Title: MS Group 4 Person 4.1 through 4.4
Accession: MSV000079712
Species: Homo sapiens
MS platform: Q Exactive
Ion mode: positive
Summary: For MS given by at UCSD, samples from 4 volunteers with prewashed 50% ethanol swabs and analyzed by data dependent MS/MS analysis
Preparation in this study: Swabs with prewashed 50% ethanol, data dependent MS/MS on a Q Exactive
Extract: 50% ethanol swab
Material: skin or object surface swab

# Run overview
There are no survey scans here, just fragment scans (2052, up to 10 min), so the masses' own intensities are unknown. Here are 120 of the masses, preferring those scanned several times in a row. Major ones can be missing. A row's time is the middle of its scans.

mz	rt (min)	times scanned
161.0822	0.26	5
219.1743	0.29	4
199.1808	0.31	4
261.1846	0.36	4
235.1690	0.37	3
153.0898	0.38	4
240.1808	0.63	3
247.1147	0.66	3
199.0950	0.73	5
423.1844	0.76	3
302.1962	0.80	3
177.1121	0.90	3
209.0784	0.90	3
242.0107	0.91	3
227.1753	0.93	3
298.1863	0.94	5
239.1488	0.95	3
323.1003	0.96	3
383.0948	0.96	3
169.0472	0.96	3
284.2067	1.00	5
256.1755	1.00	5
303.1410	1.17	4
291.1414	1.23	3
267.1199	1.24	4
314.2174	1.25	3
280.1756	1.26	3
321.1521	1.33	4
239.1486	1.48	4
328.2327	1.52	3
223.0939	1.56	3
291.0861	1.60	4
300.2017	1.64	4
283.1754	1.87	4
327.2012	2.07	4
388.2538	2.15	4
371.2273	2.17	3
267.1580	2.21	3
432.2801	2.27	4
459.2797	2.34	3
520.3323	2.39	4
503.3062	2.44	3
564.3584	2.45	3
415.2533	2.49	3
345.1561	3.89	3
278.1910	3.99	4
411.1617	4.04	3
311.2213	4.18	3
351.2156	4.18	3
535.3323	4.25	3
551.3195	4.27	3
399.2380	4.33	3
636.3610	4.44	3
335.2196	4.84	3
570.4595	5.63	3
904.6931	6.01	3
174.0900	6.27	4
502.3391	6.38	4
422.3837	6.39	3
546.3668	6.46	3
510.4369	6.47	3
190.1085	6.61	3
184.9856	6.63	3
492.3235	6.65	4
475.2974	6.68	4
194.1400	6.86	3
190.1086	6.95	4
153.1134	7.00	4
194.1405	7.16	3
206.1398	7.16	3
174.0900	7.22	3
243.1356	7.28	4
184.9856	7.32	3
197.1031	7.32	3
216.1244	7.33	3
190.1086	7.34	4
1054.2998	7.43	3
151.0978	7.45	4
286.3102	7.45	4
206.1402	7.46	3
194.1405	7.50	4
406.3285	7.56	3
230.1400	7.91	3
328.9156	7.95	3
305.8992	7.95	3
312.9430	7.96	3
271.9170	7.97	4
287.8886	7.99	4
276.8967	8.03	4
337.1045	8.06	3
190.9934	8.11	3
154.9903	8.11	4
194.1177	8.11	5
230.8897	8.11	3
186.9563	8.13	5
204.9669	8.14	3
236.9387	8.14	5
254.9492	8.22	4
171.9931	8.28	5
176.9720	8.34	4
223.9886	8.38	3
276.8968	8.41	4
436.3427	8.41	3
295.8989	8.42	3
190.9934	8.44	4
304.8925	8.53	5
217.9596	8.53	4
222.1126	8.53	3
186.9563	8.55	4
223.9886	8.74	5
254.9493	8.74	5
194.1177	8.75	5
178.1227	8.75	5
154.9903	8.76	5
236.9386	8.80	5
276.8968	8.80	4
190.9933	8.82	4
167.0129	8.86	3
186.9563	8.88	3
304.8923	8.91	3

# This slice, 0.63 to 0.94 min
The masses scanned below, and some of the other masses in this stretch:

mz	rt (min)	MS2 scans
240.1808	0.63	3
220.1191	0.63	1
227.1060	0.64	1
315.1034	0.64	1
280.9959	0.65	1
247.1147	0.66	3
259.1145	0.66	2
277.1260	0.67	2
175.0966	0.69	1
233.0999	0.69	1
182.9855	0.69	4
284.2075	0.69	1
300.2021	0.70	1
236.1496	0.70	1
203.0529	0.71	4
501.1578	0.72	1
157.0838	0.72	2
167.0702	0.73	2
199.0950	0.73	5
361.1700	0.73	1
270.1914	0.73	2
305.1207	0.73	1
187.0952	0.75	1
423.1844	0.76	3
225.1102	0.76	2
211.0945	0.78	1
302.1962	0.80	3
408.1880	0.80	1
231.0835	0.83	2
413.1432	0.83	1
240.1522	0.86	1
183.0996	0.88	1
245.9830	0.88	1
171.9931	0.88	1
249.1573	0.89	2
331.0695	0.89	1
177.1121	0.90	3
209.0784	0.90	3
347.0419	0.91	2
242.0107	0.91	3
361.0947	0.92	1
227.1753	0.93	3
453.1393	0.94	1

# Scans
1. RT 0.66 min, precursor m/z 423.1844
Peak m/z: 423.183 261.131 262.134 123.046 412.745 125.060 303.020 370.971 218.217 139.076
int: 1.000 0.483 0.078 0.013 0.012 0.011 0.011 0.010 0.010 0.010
Likely formula C16H32O11 ([M+Na]+, ion C16H32NaO11+). A better scan would help confirm this. Estimated probability 0.71.
Annotated peaks: 423.183 C16H32NaO11+ precursor; 261.131 C10H22NaO6+ (loss of C6H10O5)

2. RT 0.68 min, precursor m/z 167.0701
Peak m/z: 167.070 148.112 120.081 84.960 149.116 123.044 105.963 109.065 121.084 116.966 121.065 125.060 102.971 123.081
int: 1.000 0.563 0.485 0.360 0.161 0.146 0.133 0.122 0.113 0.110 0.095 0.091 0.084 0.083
Neutral losses: C2H2O to 125.060, CO2 to 123.081, CH2O2 to 121.065. Formula: undetermined. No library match.

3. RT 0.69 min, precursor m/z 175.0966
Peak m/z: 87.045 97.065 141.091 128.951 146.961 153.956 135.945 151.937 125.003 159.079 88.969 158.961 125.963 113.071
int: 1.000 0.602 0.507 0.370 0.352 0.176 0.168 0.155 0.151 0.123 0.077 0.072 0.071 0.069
Likely formula C8H14O4 ([M+H]+, ion C8H15O4+).

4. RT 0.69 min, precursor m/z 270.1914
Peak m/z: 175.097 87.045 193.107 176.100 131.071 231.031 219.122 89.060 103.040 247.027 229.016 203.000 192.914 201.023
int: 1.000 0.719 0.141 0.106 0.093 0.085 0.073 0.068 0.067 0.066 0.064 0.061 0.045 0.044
Likely formula C11H24O6 ([M+NH4]+, ion C11H28NO6+). A better scan would help confirm this. Estimated probability 0.74.
Annotated peaks: 193.107 C8H17O5+; 175.097 C8H15O4+; 131.071 C6H11O3+; 103.040 C4H7O3+; 89.060 C4H9O2+; 87.045 C4H7O2+

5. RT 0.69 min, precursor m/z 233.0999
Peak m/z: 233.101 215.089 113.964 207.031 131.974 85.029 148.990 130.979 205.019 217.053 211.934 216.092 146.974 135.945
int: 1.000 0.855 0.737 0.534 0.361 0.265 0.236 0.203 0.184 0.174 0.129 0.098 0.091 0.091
Neutral losses: H2O to 215.089. Formula: undetermined. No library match.

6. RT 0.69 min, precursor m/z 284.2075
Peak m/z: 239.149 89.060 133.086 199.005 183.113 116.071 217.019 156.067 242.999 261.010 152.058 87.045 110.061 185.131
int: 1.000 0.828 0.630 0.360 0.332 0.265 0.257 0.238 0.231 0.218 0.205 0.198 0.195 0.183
Ion formula C12H30NO6+; adduct and structure open. Estimated probability 0.96. Class: Organooxygen compounds. A better scan would help confirm this.
Annotated peaks: 239.149 C10H23O6+ (loss of C2H7N); 89.060 C4H9O2+

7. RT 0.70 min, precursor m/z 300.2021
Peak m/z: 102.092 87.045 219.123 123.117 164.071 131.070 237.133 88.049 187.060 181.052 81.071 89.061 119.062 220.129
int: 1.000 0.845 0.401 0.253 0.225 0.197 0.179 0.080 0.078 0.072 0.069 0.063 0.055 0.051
Tentative composition C12H30NO7+. The call may need more than this one scan. Estimated probability 0.69.
Annotated peaks: 237.133 C10H21O6+; 219.123 C10H19O5+; 131.070 C6H11O3+; 123.117 C9H15+; 87.045 C4H7O2+

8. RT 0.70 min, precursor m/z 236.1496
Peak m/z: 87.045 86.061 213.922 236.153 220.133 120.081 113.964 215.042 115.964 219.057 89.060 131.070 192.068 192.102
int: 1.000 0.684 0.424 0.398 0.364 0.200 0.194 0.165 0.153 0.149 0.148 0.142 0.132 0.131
Tentative composition C10H22NO5+. Estimated probability 0.50.
Annotated peaks: 131.070 C6H11O3+ (loss of C4H11NO2); 120.081 C8H10N+; 89.060 C4H9O2+ (loss of C6H13NO3); 87.045 C4H7O2+ (loss of C6H15NO3); 86.061 C4H8NO+ (loss of C6H14O4)
Ranked candidates for C10H21NO5 [M+H]+: 2-[2-(2-hydroxyethoxy)ethoxy]ethyl 4-aminobutanoate, NCCCC(=O)OCCOCCOCCO 0.22; N-[2-[2-[2-(2-hydroxyethoxy)ethoxy]ethoxy]ethyl]acetamide, CC(=O)NCCOCCOCCOCCO 0.05; not listed 0.73

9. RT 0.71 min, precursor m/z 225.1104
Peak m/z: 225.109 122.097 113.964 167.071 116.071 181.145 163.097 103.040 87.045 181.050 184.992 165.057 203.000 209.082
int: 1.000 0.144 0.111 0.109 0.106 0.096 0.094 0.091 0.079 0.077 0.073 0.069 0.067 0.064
Tentative composition C10H18NaO4+. A better scan would help confirm this.

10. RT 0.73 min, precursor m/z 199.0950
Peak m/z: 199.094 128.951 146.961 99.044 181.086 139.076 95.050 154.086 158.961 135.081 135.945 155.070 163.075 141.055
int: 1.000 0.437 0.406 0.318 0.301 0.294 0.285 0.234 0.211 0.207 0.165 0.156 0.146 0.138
Neutral losses: H2O to 181.086, 2 H2O to 163.075. Formula: undetermined. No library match.

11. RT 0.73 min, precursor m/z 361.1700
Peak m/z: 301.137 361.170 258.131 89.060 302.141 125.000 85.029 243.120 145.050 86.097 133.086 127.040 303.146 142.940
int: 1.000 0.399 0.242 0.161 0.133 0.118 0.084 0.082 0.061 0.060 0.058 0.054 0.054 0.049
By mass alone: 89.060 C4H9O2+, 86.097 C5H12N+, 85.029 C4H5O2+. Often a marker: 89.060 (polyethylene glycol unit); isomers are possible. Formula: undetermined. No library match.

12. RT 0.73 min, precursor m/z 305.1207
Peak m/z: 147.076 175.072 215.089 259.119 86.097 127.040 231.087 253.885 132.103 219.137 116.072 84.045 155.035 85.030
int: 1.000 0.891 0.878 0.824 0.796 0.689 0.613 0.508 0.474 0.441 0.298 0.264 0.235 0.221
By mass alone: 147.076 C5H11N2O3+, 86.097 C5H12N+, 84.045 C4H6NO+. Often a marker: 86.097 (leucine or isoleucine immonium), 84.045 (glutamate or glutamine fragment); isomers are possible. Formula candidates: C9H17N6O6+, score 0.09. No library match.

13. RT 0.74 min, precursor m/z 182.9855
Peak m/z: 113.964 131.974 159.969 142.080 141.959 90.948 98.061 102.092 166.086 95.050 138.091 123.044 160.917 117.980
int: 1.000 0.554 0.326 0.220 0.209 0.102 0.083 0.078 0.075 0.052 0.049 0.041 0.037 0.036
Likely iron adduct ion: FeC5H7N2O2+. A better scan would help confirm this. Estimated probability 0.76.

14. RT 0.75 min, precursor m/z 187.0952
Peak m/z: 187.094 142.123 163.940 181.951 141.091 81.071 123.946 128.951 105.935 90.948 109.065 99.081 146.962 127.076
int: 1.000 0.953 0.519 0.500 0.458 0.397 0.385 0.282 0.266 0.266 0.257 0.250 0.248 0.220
Neutral losses: CH2O2 to 141.091. By mass alone: 99.081 C6H11O+, 81.071 C6H9+. Formula: undetermined. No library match.

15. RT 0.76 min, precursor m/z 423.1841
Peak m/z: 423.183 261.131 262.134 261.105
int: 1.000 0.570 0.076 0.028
Likely formula C16H32O11 ([M+Na]+, ion C16H32NaO11+). Estimated probability 0.78.
Annotated peaks: 423.183 C16H32NaO11+ precursor; 261.131 C10H22NaO6+ (loss of C6H10O5)
Ranked candidates for C16H32O11 [M+Na]+: OCCOCCOCCOCCOCCOC1OC(CO)C(O)C(O)C1O (in silico) 0.10; not listed 0.90

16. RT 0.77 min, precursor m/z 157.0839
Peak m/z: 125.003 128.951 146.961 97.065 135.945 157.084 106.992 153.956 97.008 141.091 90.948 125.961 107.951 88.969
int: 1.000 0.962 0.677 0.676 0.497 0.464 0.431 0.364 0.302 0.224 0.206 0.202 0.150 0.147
Tentative composition C6H14NaO3+. The call may need more than this one scan. Some main peaks are unassigned, so the spectrum may be mixed.

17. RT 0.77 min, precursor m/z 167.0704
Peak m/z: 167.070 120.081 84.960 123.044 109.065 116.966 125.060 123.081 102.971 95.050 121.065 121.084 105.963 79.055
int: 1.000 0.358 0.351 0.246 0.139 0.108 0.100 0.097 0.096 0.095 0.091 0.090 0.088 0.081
Neutral losses: C2H2O to 125.060, CO2 to 123.081, CH2O2 to 121.065. By mass alone: 79.055 C6H7+. Formula: undetermined. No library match.

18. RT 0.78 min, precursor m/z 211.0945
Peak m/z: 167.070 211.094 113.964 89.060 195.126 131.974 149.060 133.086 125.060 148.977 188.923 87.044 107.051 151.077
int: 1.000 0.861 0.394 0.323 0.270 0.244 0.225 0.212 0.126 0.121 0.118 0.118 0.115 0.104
By mass alone: 89.060 C4H9O2+, 87.044 C4H7O2+. Often a marker: 89.060 (polyethylene glycol unit); isomers are possible. Formula: undetermined. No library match.

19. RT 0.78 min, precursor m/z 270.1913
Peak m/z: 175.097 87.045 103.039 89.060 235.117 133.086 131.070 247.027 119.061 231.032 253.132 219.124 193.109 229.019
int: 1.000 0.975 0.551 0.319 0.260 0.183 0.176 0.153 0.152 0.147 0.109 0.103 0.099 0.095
Likely formula C11H24O6 ([M+NH4]+, ion C11H28NO6+). A better scan would help confirm this. Estimated probability 0.73.
Annotated peaks: 175.097 C8H15O4+; 131.070 C6H11O3+; 103.039 C4H7O3+; 89.060 C4H9O2+; 87.045 C4H7O2+

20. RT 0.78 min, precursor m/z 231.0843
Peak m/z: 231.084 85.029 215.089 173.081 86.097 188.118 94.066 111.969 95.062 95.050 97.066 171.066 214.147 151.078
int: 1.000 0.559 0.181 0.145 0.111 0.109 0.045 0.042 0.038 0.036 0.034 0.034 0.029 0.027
By mass alone: 94.066 C6H8N+. Formula: undetermined. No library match.

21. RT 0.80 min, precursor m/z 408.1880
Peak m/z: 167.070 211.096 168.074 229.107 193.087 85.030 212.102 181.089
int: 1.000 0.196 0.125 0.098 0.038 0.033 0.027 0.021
[M+NH4]+ of C17H26O10; a weak lead is COc1cc(CC(O)CO)cc(OC)c1OC1OC(CO)C(O)C(O)C1O or something close to it. Estimated probability 0.53.
Annotated peaks: 229.107 C11H17O5+ (loss of C6H13NO5); 211.096 C11H15O4+ (loss of C6H15NO6); 167.070 C9H11O3+

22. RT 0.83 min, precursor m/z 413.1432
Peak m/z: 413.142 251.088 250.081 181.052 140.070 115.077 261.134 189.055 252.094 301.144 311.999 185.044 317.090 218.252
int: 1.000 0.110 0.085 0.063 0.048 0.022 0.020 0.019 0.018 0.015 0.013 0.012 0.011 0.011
Appears at about the same time as scan 21, and together they fit one molecule, C17H26O10, as [M+NH4]+ there and [M+Na]+ here. So this ion is probably C17H26NaO10+.
Annotated peaks: 413.142 C17H26NaO10+ precursor; 261.134 C12H21O6+ (loss of C5H5NaO4); 251.088 C11H16NaO5+ (loss of C6H10O5); 250.081 C11H15NaO5+•; 189.055 C11H9O3+; 185.044 C8H9O5+
Ranked candidates for C17H26O10 [M+Na]+: COc1cc(CC(O)CO)cc(OC)c1OC1OC(CO)C(O)C(O)C1O 0.48; not listed 0.52

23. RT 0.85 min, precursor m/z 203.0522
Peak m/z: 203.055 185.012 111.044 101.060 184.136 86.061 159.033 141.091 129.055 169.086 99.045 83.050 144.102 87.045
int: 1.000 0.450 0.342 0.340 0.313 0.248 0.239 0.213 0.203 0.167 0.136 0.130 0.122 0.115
By mass alone: 87.045 C4H7O2+. Formula: undetermined. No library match.

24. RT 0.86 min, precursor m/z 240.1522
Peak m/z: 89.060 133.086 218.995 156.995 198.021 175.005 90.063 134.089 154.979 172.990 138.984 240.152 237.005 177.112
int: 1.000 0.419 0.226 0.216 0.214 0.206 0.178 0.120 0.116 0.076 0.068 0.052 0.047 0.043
[M+H]+ of C10H22O6, probably pentaethylene glycol, OCCOCCOCCOCCOCCO. Estimated probability 0.83. Class: Organooxygen compounds. The selected precursor is its M+1 isotope peak.

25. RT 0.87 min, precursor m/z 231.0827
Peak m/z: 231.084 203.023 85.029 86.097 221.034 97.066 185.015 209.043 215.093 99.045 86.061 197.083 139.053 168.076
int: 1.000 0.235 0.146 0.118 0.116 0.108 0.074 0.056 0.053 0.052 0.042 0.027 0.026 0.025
By mass alone: 86.061 C4H8NO+. Formula: undetermined. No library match.

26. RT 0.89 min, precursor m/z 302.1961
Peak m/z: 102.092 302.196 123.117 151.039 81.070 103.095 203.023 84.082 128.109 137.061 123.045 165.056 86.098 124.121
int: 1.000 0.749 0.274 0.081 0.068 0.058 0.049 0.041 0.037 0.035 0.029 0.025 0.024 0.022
[M+H]+ of C15H27NO5; best candidate, uncertain: CC1(C)CC(OC(=O)CCC(=O)O)CC(C)(C)N1CCO. Estimated probability 0.64.
Annotated peaks: 302.196 C15H28NO5+ precursor; 151.039 C8H7O3+; 123.117 C9H15+ (loss of C6H13NO5); 102.092 C5H12NO+; 84.082 C5H10N+; 81.070 C6H9+
Ranked candidates for C15H27NO5 [M+H]+: CC1(C)CC(OC(=O)CCC(=O)O)CC(C)(C)N1CCO 0.64; CC1(C)CC(O)CC(C)(C)N1CCOC(=O)CCC(=O)O 0.05; CCON1C(C)(C)CC(OC(=O)CCC(=O)O)CC1(C)C 0.04; CC(O)N1C(C)(C)CC(OC(=O)CCC(=O)O)CC1(C)C 0.03; not listed 0.24

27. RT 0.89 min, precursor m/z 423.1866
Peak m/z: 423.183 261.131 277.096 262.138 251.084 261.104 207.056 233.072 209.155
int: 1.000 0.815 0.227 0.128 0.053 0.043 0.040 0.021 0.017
Likely formula C16H32O11 ([M+Na]+, ion C16H32NaO11+). A better scan would help confirm this. Estimated probability 0.74.
Annotated peaks: 423.183 C16H32NaO11+ precursor; 261.131 C10H22NaO6+ (loss of C6H10O5)

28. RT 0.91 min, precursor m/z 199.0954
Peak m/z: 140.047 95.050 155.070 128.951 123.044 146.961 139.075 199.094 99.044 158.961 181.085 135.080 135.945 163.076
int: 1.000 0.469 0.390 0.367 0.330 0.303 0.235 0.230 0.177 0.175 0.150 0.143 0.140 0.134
Likely formula C10H14O4 ([M+H]+, ion C10H15O4+). A better scan would help confirm this. Estimated probability 0.88.
Annotated peaks: 181.085 C10H13O3+ (loss of H2O); 163.076 C10H11O2+ (loss of 2 H2O); 155.070 C8H11O3+ (loss of C2H4O); 140.047 C7H8O3+•; 139.075 C8H11O2+ (loss of C2H4O2); 135.080 C9H11O+ (loss of CH2O2 + H2O); 123.044 C7H7O2+ (loss of C3H8O2); 99.044 C5H7O2+ (loss of C5H8O2); 95.050 C6H7O+ (loss of C4H8O3)

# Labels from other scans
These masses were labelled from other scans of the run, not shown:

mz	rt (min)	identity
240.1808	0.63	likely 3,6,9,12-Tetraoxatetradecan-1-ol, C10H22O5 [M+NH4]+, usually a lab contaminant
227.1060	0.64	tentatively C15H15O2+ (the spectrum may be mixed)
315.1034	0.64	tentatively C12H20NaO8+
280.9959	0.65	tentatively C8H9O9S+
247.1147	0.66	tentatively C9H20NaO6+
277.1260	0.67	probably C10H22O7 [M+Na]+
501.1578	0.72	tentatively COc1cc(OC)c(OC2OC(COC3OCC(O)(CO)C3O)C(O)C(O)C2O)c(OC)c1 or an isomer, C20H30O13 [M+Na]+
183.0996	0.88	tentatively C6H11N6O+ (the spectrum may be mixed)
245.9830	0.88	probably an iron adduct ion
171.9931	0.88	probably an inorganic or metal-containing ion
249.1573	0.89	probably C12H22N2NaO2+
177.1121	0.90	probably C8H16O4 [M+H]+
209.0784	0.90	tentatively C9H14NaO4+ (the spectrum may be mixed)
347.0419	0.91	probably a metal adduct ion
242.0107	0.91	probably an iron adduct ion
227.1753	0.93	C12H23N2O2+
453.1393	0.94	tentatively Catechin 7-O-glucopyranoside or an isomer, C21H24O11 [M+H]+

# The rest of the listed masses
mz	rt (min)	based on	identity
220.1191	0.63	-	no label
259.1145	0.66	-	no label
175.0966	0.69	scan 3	probably C8H14O4 [M+H]+
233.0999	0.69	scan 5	no label
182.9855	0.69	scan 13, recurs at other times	probably an iron adduct ion (perhaps background, or a peak's tail)
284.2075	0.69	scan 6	probably C12H30NO6+
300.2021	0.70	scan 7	tentatively C12H30NO7+
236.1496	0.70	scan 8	tentatively C10H22NO5+
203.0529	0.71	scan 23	no label
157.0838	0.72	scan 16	tentatively C6H14NaO3+ (the spectrum may be mixed)
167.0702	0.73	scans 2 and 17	no label
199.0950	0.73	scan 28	probably C10H14O4 [M+H]+
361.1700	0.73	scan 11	no label
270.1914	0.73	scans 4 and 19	probably C11H24O6 [M+NH4]+
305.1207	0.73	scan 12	no label
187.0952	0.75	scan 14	no label
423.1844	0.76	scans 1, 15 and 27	probably C16H32O11 [M+Na]+
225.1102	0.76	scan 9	tentatively C10H18NaO4+
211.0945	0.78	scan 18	no label
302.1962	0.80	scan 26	tentatively CC1(C)CC(OC(=O)CCC(=O)O)CC(C)(C)N1CCO, C15H27NO5 [M+H]+, usually a lab contaminant
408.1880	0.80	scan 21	tentatively COc1cc(CC(O)CO)cc(OC)c1OC1OC(CO)C(O)C(O)C1O or an isomer, C17H26O10 [M+NH4]+
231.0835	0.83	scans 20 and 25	no label
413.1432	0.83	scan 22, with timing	probably [M+Na]+ of the molecule that gives 408.1880 (tentatively COc1cc(CC(O)CO)cc(OC)c1OC1OC(CO)C(O)C(O)C1O or an isomer)
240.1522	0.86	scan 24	perhaps an isotope peak of C10H23O6+
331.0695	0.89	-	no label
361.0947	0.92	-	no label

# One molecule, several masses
- At 0.80 min, 2 masses probably come from one molecule, tentatively COc1cc(CC(O)CO)cc(OC)c1OC1OC(CO)C(O)C(O)C1O or an isomer (C17H26O10): 408.1880 [M+NH4]+ and 413.1432 [M+Na]+.